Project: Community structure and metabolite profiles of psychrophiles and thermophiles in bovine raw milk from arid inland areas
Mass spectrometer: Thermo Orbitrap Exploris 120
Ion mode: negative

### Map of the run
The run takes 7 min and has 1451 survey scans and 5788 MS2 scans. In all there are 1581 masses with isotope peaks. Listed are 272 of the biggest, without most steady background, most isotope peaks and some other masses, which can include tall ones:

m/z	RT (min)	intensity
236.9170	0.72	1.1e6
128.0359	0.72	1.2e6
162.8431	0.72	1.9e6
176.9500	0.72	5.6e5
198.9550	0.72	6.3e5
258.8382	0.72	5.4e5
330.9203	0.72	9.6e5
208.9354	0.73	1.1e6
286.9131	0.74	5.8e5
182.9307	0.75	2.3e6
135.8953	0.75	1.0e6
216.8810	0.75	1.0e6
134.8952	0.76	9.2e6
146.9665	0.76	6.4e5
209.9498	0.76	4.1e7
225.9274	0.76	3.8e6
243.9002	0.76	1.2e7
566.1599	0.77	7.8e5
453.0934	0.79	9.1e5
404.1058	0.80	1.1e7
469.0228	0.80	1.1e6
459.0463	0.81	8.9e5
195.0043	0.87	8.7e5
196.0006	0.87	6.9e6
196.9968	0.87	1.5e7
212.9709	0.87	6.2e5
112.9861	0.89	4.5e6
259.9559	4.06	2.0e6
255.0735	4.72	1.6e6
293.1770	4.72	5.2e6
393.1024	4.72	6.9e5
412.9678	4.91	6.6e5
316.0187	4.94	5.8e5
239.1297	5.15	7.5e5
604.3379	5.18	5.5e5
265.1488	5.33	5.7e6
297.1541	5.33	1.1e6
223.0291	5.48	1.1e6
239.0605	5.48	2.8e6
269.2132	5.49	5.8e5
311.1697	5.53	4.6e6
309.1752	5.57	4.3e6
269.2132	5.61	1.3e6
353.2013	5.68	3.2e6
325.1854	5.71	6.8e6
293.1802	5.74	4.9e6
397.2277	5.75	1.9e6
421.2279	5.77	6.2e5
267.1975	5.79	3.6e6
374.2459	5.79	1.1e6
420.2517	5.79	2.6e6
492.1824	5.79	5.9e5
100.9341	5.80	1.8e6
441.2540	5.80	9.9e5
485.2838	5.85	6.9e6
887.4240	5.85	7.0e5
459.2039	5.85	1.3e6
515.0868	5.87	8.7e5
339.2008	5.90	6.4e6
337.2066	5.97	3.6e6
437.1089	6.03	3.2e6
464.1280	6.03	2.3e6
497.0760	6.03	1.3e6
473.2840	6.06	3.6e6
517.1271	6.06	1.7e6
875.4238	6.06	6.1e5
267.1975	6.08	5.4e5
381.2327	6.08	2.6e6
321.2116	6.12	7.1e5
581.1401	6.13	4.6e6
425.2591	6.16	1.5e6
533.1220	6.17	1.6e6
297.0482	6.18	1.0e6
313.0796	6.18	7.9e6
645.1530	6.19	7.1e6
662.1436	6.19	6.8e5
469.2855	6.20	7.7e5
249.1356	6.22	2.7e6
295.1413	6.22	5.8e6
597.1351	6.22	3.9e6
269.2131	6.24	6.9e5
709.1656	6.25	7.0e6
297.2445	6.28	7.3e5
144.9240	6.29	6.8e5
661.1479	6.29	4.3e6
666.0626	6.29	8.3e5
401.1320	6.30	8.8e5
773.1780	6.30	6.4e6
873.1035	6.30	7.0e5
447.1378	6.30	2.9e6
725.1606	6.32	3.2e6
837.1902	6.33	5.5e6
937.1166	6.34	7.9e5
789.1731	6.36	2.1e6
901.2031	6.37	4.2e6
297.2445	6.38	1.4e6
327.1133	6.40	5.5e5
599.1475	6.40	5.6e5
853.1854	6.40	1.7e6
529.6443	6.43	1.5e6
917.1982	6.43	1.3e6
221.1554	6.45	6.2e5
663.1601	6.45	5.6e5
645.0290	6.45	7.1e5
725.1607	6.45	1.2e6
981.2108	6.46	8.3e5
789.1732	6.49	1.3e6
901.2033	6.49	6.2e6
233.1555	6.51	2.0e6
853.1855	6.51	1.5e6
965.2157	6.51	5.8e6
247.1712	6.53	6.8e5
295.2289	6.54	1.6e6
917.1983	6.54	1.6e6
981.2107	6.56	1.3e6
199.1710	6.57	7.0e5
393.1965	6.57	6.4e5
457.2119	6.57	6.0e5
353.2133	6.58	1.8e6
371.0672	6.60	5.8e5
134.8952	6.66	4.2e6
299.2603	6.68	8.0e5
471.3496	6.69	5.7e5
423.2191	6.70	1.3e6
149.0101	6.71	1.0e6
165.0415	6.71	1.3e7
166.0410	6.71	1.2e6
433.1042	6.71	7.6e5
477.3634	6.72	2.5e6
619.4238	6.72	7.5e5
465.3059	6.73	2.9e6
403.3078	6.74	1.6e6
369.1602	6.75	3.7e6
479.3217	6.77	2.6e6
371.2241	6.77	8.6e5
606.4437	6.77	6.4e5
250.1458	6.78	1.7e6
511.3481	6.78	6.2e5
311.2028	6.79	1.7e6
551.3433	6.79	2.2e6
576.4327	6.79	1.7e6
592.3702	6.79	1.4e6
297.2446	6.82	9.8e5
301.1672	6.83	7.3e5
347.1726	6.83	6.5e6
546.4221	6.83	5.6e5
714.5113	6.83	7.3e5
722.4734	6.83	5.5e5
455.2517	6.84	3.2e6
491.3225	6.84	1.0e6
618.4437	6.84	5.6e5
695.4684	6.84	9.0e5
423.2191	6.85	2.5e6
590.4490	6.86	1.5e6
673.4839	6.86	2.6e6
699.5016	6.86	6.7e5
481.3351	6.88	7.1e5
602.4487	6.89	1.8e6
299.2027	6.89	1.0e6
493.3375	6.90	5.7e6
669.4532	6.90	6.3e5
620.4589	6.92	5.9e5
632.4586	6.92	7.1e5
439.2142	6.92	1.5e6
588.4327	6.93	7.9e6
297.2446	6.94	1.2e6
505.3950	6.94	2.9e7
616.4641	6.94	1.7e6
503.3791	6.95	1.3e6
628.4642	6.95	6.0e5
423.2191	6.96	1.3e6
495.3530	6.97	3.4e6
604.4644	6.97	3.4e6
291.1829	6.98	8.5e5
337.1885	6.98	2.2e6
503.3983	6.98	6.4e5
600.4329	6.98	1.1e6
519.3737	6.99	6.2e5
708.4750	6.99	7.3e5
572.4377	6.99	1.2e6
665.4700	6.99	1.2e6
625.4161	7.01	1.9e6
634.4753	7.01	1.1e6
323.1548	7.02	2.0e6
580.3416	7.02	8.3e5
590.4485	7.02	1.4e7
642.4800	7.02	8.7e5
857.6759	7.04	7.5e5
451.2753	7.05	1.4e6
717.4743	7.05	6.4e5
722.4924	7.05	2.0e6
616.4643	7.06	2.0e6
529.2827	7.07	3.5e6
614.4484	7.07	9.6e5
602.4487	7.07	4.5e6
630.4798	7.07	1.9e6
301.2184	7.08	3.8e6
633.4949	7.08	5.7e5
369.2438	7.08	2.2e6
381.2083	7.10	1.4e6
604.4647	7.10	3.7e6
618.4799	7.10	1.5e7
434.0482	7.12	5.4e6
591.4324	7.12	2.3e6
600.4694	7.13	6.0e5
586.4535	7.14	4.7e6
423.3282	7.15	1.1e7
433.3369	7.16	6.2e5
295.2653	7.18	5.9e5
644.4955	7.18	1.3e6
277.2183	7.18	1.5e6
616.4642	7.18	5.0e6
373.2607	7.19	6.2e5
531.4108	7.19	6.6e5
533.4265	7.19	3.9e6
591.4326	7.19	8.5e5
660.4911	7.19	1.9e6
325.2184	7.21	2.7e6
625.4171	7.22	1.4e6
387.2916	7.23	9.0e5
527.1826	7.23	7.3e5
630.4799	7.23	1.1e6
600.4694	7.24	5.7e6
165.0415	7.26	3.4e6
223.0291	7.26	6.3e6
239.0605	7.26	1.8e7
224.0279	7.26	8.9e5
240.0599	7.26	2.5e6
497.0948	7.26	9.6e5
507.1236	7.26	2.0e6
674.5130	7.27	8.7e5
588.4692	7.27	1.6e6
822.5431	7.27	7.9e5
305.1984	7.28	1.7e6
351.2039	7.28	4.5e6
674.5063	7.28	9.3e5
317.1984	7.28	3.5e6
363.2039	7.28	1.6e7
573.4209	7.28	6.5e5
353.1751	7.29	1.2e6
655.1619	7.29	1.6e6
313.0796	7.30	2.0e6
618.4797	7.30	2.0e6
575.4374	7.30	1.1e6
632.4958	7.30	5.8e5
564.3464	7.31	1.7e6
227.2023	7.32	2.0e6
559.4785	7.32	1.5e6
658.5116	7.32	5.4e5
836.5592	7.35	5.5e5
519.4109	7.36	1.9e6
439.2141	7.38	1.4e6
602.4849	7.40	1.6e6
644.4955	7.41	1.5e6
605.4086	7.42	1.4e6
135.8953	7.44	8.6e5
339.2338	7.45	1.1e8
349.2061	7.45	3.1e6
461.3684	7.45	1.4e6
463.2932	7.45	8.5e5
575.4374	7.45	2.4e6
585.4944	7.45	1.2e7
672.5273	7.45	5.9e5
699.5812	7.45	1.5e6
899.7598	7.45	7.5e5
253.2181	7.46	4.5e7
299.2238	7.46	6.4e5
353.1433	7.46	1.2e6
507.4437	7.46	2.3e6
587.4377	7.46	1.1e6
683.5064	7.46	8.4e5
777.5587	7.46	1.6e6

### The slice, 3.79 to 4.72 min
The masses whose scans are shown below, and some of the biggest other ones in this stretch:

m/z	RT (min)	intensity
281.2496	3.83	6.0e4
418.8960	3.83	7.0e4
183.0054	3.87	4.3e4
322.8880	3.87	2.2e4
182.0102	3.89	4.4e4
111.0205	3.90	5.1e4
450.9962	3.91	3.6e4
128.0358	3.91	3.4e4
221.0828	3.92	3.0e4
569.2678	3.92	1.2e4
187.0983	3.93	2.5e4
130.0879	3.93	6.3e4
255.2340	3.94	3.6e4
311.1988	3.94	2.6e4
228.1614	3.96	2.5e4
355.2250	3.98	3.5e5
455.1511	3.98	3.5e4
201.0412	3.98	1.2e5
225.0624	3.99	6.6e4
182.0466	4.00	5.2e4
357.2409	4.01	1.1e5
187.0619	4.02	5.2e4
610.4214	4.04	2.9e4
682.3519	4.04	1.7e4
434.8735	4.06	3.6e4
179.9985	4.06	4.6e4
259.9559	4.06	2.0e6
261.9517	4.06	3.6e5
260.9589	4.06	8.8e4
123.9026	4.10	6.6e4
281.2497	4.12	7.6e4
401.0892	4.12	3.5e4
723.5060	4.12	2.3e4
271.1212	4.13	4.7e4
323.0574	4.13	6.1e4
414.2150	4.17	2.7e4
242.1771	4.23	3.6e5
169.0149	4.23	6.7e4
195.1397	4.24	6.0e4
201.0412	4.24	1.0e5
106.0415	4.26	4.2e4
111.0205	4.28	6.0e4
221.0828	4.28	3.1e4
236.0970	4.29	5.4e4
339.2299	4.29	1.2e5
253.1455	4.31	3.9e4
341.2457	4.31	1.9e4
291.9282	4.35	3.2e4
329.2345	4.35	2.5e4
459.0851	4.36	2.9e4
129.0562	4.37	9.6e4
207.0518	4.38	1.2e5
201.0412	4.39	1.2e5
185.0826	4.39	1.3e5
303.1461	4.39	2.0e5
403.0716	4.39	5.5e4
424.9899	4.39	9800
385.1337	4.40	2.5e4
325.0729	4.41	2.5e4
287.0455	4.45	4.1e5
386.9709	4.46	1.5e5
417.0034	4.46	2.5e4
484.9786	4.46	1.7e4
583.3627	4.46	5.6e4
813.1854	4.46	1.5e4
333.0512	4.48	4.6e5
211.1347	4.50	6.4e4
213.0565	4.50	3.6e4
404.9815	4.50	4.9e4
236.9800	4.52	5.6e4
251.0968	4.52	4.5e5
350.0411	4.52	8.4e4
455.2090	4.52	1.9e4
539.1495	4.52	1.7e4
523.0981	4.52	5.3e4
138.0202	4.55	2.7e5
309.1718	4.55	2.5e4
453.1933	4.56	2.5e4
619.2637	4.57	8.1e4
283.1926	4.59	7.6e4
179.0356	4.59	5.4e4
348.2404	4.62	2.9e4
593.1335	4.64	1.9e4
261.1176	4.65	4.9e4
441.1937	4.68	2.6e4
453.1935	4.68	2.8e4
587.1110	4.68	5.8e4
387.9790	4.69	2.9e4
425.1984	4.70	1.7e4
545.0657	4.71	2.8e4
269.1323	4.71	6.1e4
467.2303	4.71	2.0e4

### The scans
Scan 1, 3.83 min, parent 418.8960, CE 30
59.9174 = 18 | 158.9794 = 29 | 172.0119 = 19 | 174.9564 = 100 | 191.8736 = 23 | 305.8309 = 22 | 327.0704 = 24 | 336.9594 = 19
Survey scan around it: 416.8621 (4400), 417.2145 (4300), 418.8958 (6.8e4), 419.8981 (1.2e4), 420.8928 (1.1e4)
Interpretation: Reads as inorganic or metal-containing ion. (p = 0.65)

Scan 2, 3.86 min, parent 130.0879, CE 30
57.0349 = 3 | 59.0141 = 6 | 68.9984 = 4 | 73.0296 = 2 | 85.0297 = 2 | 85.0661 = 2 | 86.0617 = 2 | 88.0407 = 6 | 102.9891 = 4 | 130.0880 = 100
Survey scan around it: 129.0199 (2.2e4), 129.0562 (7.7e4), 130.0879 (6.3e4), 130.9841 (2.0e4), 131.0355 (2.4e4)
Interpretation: C6H12NO2-; most likely C6H13NO2 as [M-H]-. No structure assigned. (p = 0.91).
Fragment ions:
130.0880 C6H12NO2- precursor
88.0407 C3H6NO2- loss of C3H6
86.0617 C4H8NO- loss of C2H4O
85.0661 C5H9O- loss of CH3NO
85.0297 C4H5O2- loss of C2H7N
73.0296 C3H5O2- loss of C3H7N
68.9984 C3HO2-
59.0141 C2H3O2- loss of C4H9N
57.0349 C3H5O- loss of C3H7NO

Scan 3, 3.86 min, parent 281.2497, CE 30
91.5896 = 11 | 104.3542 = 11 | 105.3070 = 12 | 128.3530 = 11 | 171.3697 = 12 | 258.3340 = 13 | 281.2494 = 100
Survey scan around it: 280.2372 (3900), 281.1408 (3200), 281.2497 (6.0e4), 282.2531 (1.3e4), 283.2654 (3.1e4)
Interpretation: The ion is C18H33O2-. This scan alone may not settle the call.

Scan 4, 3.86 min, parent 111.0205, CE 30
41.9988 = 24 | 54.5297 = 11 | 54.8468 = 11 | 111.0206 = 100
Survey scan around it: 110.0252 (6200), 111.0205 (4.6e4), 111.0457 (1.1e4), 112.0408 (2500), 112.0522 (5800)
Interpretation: The ion is C4H3N2O2-. This scan alone may not settle the call. (p = 0.98).
Fragment ions:
111.0206 C4H3N2O2- precursor
41.9988 CNO- loss of C3H3NO
Possible structures for C4H4N2O2 [M-H]- (probability):
Uracil, O=c1cc[nH]c(=O)[nH]1 35%
4-methylidenepyrazolidine-3,5-dione, C=C1C(=O)NNC1=O 4%
not listed 61%

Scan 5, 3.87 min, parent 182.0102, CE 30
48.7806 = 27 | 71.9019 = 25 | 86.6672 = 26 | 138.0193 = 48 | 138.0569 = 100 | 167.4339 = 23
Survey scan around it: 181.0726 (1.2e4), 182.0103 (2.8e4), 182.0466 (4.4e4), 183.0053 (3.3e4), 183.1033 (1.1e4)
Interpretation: Best ion formula, uncertain: C7H4NO5-. Some main peaks are unassigned, so the spectrum may be mixed. The spectrum may be mixed.

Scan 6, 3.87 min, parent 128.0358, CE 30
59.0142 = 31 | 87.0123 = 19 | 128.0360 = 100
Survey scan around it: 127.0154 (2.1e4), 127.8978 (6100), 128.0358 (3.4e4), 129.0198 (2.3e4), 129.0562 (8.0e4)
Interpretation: The ion is C5H6NO3-. This scan alone may not settle the call. (p = 0.93).
Fragment ions:
128.0360 C5H6NO3- precursor
59.0142 C2H3O2- loss of C3H3NO
Possible structures for C5H7NO3 [M-H]- (probability):
Pyroglutamic acid, O=C1CCC(C(=O)O)N1 30%
dimethadione, CC1(C)OC(=O)N=C1O 11%
3-methyl-4-oxoazetidine-2-carboxylic acid, CC1C(=O)NC1C(=O)O 4%
not listed 55%

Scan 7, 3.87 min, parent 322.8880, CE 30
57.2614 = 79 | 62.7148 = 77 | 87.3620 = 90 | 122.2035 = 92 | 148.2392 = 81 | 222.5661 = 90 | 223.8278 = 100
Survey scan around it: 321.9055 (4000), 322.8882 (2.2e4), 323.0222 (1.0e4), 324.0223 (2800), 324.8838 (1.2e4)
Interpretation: Reads as inorganic or metal-containing ion. This scan alone may not settle the call. (p = 0.78)

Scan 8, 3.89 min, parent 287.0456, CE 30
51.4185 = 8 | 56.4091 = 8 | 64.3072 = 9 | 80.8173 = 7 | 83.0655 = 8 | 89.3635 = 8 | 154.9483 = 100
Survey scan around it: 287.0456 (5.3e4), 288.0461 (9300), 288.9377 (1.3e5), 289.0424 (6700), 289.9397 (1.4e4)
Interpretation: Reads as inorganic or metal-containing ion. This scan alone may not settle the call. (p = 0.78)

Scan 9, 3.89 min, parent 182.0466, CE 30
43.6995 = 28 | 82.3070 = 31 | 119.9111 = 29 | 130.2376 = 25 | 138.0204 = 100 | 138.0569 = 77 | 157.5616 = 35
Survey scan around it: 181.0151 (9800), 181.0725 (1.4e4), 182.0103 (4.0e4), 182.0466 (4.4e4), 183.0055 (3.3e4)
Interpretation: The ion is C8H8NO4-. (p = 1.00).
Fragment ions:
138.0569 C7H8NO2- loss of CO2
138.0204 C6H4NO3- loss of C2H4O

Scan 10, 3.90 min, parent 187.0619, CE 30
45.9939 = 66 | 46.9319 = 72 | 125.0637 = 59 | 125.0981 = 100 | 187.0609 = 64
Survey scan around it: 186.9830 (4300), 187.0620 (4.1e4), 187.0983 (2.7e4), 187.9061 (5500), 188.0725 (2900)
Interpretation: The ion is C8H11O5-. This scan alone may not settle the call. Some main peaks are unassigned, so the spectrum may be mixed.

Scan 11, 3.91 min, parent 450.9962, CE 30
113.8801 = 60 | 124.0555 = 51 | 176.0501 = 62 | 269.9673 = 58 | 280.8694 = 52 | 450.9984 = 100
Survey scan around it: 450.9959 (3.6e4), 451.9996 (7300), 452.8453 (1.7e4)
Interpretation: Reads as inorganic or metal-containing ion. (p = 0.65)

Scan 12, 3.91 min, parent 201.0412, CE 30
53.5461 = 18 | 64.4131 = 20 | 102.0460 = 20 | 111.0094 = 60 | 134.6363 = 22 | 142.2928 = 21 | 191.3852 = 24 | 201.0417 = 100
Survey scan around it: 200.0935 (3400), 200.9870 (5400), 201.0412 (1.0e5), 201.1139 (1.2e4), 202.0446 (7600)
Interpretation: The ion is C8H9O6-. This scan alone may not settle the call.

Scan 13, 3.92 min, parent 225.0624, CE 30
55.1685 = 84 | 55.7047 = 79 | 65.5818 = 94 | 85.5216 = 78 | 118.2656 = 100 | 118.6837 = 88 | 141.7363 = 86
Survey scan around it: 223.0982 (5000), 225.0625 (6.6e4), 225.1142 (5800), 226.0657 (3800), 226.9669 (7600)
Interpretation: The ion is C7H13O8-. This scan alone may not settle the call. Some main peaks are unassigned, so the spectrum may be mixed.

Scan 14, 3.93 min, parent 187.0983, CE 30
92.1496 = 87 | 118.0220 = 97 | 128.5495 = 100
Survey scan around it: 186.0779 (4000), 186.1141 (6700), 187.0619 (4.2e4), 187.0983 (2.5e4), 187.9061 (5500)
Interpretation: The ion is C9H15O4-. This scan alone may not settle the call. Some main peaks are unassigned, so the spectrum may be mixed. The spectrum may be mixed.

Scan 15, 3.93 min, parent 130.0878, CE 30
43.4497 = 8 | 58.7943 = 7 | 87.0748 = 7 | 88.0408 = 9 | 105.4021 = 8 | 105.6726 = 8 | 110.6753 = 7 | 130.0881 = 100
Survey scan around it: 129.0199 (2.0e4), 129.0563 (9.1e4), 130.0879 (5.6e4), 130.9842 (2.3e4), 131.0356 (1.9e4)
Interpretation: The ion is C6H12NO2-. This scan alone may not settle the call.

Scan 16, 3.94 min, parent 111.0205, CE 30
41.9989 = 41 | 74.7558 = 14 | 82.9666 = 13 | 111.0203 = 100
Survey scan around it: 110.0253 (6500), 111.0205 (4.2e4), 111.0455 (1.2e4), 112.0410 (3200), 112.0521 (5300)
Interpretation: The ion is C4H3N2O2-. (p = 0.99).
Fragment ions:
111.0203 C4H3N2O2- precursor
41.9989 CNO- loss of C3H3NO
Possible structures for C4H4N2O2 [M-H]- (probability):
Uracil, O=c1cc[nH]c(=O)[nH]1 16%
not listed 84%

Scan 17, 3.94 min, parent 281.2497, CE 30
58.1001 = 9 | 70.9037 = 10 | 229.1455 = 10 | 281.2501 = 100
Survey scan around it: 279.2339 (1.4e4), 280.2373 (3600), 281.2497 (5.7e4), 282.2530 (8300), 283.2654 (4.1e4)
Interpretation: The ion is C18H33O2-. This scan alone may not settle the call.

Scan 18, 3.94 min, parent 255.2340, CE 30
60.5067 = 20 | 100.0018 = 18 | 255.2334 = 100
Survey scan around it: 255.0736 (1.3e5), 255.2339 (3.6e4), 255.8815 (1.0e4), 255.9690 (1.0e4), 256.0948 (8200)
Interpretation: Best ion formula, uncertain: C16H31O2-. This scan alone may not settle the call. The spectrum may be mixed.

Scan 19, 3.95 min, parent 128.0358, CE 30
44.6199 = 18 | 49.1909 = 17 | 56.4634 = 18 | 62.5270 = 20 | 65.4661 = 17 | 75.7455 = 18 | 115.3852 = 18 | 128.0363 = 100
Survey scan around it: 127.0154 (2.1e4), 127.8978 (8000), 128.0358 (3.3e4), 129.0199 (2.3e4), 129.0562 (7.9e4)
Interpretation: The ion is C5H6NO3-. This scan alone may not settle the call.

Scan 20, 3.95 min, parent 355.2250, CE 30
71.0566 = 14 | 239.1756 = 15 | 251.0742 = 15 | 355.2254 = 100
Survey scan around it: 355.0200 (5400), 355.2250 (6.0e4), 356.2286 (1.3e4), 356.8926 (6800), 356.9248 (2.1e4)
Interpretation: The ion is C18H31N2O5-. This scan alone may not settle the call.

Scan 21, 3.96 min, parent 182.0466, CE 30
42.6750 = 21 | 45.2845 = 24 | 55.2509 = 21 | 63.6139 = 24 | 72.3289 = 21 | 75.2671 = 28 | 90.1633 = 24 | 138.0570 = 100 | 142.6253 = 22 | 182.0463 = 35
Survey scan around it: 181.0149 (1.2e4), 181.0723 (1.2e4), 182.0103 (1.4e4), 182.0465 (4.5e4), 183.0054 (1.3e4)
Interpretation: The ion is C8H8NO4-. This scan alone may not settle the call. Some main peaks are unassigned, so the spectrum may be mixed.

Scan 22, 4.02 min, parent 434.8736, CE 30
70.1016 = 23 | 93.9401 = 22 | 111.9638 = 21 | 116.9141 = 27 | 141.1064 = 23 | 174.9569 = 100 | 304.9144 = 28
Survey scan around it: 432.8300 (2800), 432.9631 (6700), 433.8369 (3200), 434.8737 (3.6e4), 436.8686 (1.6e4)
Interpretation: Reads as inorganic or metal-containing ion. (p = 0.65)

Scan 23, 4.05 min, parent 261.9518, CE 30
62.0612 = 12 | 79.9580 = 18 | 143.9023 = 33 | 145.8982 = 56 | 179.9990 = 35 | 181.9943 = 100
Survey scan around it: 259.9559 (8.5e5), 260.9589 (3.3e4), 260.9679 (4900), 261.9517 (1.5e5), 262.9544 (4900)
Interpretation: Neutral losses: SO3 to 181.9943.

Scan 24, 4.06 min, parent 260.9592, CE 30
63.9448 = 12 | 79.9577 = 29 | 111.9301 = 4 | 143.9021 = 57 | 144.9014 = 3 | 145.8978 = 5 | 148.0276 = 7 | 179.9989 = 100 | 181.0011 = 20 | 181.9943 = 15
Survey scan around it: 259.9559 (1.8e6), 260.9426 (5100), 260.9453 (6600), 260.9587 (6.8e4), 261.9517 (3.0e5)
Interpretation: Best ion formula, uncertain: C4H8NO6P2S-. The selected precursor is its M+1 isotope peak. (p = 0.71)

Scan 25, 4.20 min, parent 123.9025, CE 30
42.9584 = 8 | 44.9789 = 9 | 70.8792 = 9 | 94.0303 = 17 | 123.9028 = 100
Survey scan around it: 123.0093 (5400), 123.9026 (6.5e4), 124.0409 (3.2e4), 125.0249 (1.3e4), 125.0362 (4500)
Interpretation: Reads as inorganic or metal-containing ion. (p = 0.65)

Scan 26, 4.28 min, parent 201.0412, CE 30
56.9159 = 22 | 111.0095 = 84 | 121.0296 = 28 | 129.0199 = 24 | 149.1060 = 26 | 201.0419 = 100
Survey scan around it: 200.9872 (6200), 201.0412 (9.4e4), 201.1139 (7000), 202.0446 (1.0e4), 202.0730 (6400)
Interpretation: The ion is C8H9O6-. (p = 0.93).
Fragment ions:
201.0419 C8H9O6- precursor
129.0199 C5H5O4- loss of C3H4O2
121.0296 C7H5O2- loss of CH4O4
111.0095 C5H3O3- loss of C3H6O3
Possible structures for C8H10O6 [M-H]- (probability):
6,9-dihydroxy-2,3,6,9-tetrahydro-1,4-dioxecine-5,10-dione, O=C1OCCOC(=O)C(O)C=CC1O 37%
2-[2-(2-ethoxy-2-oxoethyl)-3-oxooxiran-2-yl]acetic acid, CCOC(=O)CC1(CC(=O)O)OC1=O 7%
Ethyl aconitate, CCOC(=O)C=C(CC(=O)O)C(=O)O 7%
not listed 49%

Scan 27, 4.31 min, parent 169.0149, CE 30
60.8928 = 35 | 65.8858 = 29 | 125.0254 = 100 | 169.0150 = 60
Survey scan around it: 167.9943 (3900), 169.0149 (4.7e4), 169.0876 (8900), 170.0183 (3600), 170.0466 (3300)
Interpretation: The ion is C7H5O5-. (p = 1.00).
Fragment ions:
169.0150 C7H5O5- precursor
125.0254 C6H5O3- loss of CO2

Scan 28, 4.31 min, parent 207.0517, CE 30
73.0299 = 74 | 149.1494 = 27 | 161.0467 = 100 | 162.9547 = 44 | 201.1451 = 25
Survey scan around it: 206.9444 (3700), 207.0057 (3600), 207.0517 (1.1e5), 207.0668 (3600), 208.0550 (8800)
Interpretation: The ion is C7H11O7-. (p = 1.00).
Fragment ions:
161.0467 C6H9O5- loss of CH2O2
73.0299 C3H5O2- loss of C4H6O5

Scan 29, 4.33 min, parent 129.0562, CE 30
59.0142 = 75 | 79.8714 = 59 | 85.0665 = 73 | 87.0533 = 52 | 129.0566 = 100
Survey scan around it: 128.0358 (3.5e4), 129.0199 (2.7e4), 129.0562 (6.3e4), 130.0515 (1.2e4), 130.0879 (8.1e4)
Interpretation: The ion is C6H9O3-. (p = 0.98).
Fragment ions:
129.0566 C6H9O3- precursor
85.0665 C5H9O- loss of CO2
59.0142 C2H3O2- loss of C4H6O

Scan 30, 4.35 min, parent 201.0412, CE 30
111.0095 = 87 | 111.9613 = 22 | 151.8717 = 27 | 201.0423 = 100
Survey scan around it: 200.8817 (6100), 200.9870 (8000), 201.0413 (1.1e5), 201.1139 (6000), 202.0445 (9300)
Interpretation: The ion is C8H9O6-. (p = 0.96).
Fragment ions:
201.0423 C8H9O6- precursor
111.0095 C5H3O3- loss of C3H6O3
Possible structures for C8H10O6 [M-H]- (probability):
Ethyl aconitate, CCOC(=O)C=C(CC(=O)O)C(=O)O 14%
COC(=O)C1C2OC2C(O)C2OC21O 6%
not listed 80%

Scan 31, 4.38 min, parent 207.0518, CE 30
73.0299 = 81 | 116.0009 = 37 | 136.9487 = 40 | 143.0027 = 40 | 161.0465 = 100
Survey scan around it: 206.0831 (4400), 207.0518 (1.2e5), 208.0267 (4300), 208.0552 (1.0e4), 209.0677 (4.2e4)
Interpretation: The ion is C7H11O7-. (p = 1.00).
Fragment ions:
161.0465 C6H9O5- loss of CH2O2
73.0299 C3H5O2- loss of C4H6O5

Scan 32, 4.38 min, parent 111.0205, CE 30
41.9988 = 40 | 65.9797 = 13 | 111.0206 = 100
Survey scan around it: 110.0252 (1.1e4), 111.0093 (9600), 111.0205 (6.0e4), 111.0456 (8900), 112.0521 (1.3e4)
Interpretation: The ion is C4H3N2O2-. (p = 0.99).
Fragment ions:
111.0206 C4H3N2O2- precursor
41.9988 CNO- loss of C3H3NO
Possible structures for C4H4N2O2 [M-H]- (probability):
Uracil, O=c1cc[nH]c(=O)[nH]1 22%
not listed 78%

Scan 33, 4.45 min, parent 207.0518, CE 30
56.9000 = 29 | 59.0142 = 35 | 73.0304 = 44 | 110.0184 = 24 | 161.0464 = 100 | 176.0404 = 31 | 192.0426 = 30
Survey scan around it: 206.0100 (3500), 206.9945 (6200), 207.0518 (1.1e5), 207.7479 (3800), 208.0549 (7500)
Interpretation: The ion is C7H11O7-. (p = 1.00).
Fragment ions:
161.0464 C6H9O5- loss of CH2O2
73.0304 C3H5O2- loss of C4H6O5
59.0142 C2H3O2- loss of C5H8O5

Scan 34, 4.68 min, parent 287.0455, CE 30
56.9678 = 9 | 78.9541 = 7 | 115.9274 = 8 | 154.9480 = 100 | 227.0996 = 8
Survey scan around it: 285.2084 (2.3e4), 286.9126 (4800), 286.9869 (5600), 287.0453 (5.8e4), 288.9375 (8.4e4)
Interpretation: Reads as inorganic or metal-containing ion. (p = 0.65)

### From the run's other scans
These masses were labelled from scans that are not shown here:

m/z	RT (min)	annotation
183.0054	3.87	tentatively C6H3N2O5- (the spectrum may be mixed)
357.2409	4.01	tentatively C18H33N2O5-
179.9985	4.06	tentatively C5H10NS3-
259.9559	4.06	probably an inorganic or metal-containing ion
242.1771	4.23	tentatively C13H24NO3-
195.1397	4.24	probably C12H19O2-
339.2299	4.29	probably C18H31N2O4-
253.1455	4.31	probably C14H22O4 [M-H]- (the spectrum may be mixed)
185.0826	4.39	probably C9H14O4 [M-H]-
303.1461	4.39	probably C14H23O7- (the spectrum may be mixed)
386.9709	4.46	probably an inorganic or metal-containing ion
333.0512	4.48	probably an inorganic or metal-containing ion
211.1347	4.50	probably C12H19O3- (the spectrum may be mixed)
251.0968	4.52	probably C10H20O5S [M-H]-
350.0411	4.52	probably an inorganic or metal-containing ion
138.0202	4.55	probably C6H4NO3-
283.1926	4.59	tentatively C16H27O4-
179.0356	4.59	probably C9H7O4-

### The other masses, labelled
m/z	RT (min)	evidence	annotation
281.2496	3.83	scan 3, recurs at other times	probably C18H33O2- (perhaps background, or a peak's tail)
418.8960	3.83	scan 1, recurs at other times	probably an inorganic or metal-containing ion (perhaps background, or a peak's tail)
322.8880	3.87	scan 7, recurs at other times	probably an inorganic or metal-containing ion (perhaps background, or a peak's tail)
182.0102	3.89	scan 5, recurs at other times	tentatively C7H4NO5- (the spectrum may be mixed) (perhaps background, or a peak's tail)
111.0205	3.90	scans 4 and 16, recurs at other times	probably C4H3N2O2- (perhaps background, or a peak's tail)
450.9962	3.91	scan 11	probably an inorganic or metal-containing ion
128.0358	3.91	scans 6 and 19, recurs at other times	probably C5H6NO3- (perhaps background, or a peak's tail)
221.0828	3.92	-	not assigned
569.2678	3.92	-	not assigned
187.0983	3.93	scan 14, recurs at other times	probably C9H15O4- (the spectrum may be mixed) (perhaps background, or a peak's tail)
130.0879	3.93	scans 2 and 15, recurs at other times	probably C6H13NO2 [M-H]- (perhaps background, or a peak's tail)
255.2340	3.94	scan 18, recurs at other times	tentatively C16H31O2- (the spectrum may be mixed) (perhaps background, or a peak's tail)
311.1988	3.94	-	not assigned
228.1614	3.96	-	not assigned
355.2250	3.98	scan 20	probably C18H31N2O5-
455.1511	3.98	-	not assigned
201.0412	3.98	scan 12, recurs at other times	probably C8H9O6- (perhaps background, or a peak's tail)
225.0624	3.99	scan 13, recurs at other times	probably C7H13O8- (the spectrum may be mixed) (perhaps background, or a peak's tail)
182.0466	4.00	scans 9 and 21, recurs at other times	C8H8NO4- (perhaps background, or a peak's tail)
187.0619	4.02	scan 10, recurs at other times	probably C8H11O5- (the spectrum may be mixed) (perhaps background, or a peak's tail)
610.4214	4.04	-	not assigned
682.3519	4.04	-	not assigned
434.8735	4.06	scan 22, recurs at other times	probably an inorganic or metal-containing ion (perhaps background, or a peak's tail)
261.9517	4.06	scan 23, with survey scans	probably an isotope peak of 259.9559
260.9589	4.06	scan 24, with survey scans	probably an isotope peak of 259.9559
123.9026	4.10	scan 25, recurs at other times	probably an inorganic or metal-containing ion (perhaps background, or a peak's tail)
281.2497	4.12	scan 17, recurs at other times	probably C18H33O2- (perhaps background, or a peak's tail)
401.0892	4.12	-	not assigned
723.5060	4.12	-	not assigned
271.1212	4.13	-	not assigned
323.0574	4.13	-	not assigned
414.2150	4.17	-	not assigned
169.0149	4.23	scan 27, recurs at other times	C7H5O5- (perhaps background, or a peak's tail)
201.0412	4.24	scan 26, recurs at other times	C8H9O6- (perhaps background, or a peak's tail)
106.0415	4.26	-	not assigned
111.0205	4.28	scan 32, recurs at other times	C4H3N2O2- (perhaps background, or a peak's tail)
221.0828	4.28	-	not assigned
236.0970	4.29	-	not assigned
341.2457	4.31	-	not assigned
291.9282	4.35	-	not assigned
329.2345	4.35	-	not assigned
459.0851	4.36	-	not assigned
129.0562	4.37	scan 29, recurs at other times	C6H9O3- (perhaps background, or a peak's tail)
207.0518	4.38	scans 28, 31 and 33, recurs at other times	C7H11O7- (perhaps background, or a peak's tail)
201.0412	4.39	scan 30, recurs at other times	C8H9O6- (perhaps background, or a peak's tail)
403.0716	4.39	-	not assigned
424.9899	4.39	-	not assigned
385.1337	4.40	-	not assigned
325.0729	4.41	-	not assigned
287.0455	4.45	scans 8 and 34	probably an inorganic or metal-containing ion
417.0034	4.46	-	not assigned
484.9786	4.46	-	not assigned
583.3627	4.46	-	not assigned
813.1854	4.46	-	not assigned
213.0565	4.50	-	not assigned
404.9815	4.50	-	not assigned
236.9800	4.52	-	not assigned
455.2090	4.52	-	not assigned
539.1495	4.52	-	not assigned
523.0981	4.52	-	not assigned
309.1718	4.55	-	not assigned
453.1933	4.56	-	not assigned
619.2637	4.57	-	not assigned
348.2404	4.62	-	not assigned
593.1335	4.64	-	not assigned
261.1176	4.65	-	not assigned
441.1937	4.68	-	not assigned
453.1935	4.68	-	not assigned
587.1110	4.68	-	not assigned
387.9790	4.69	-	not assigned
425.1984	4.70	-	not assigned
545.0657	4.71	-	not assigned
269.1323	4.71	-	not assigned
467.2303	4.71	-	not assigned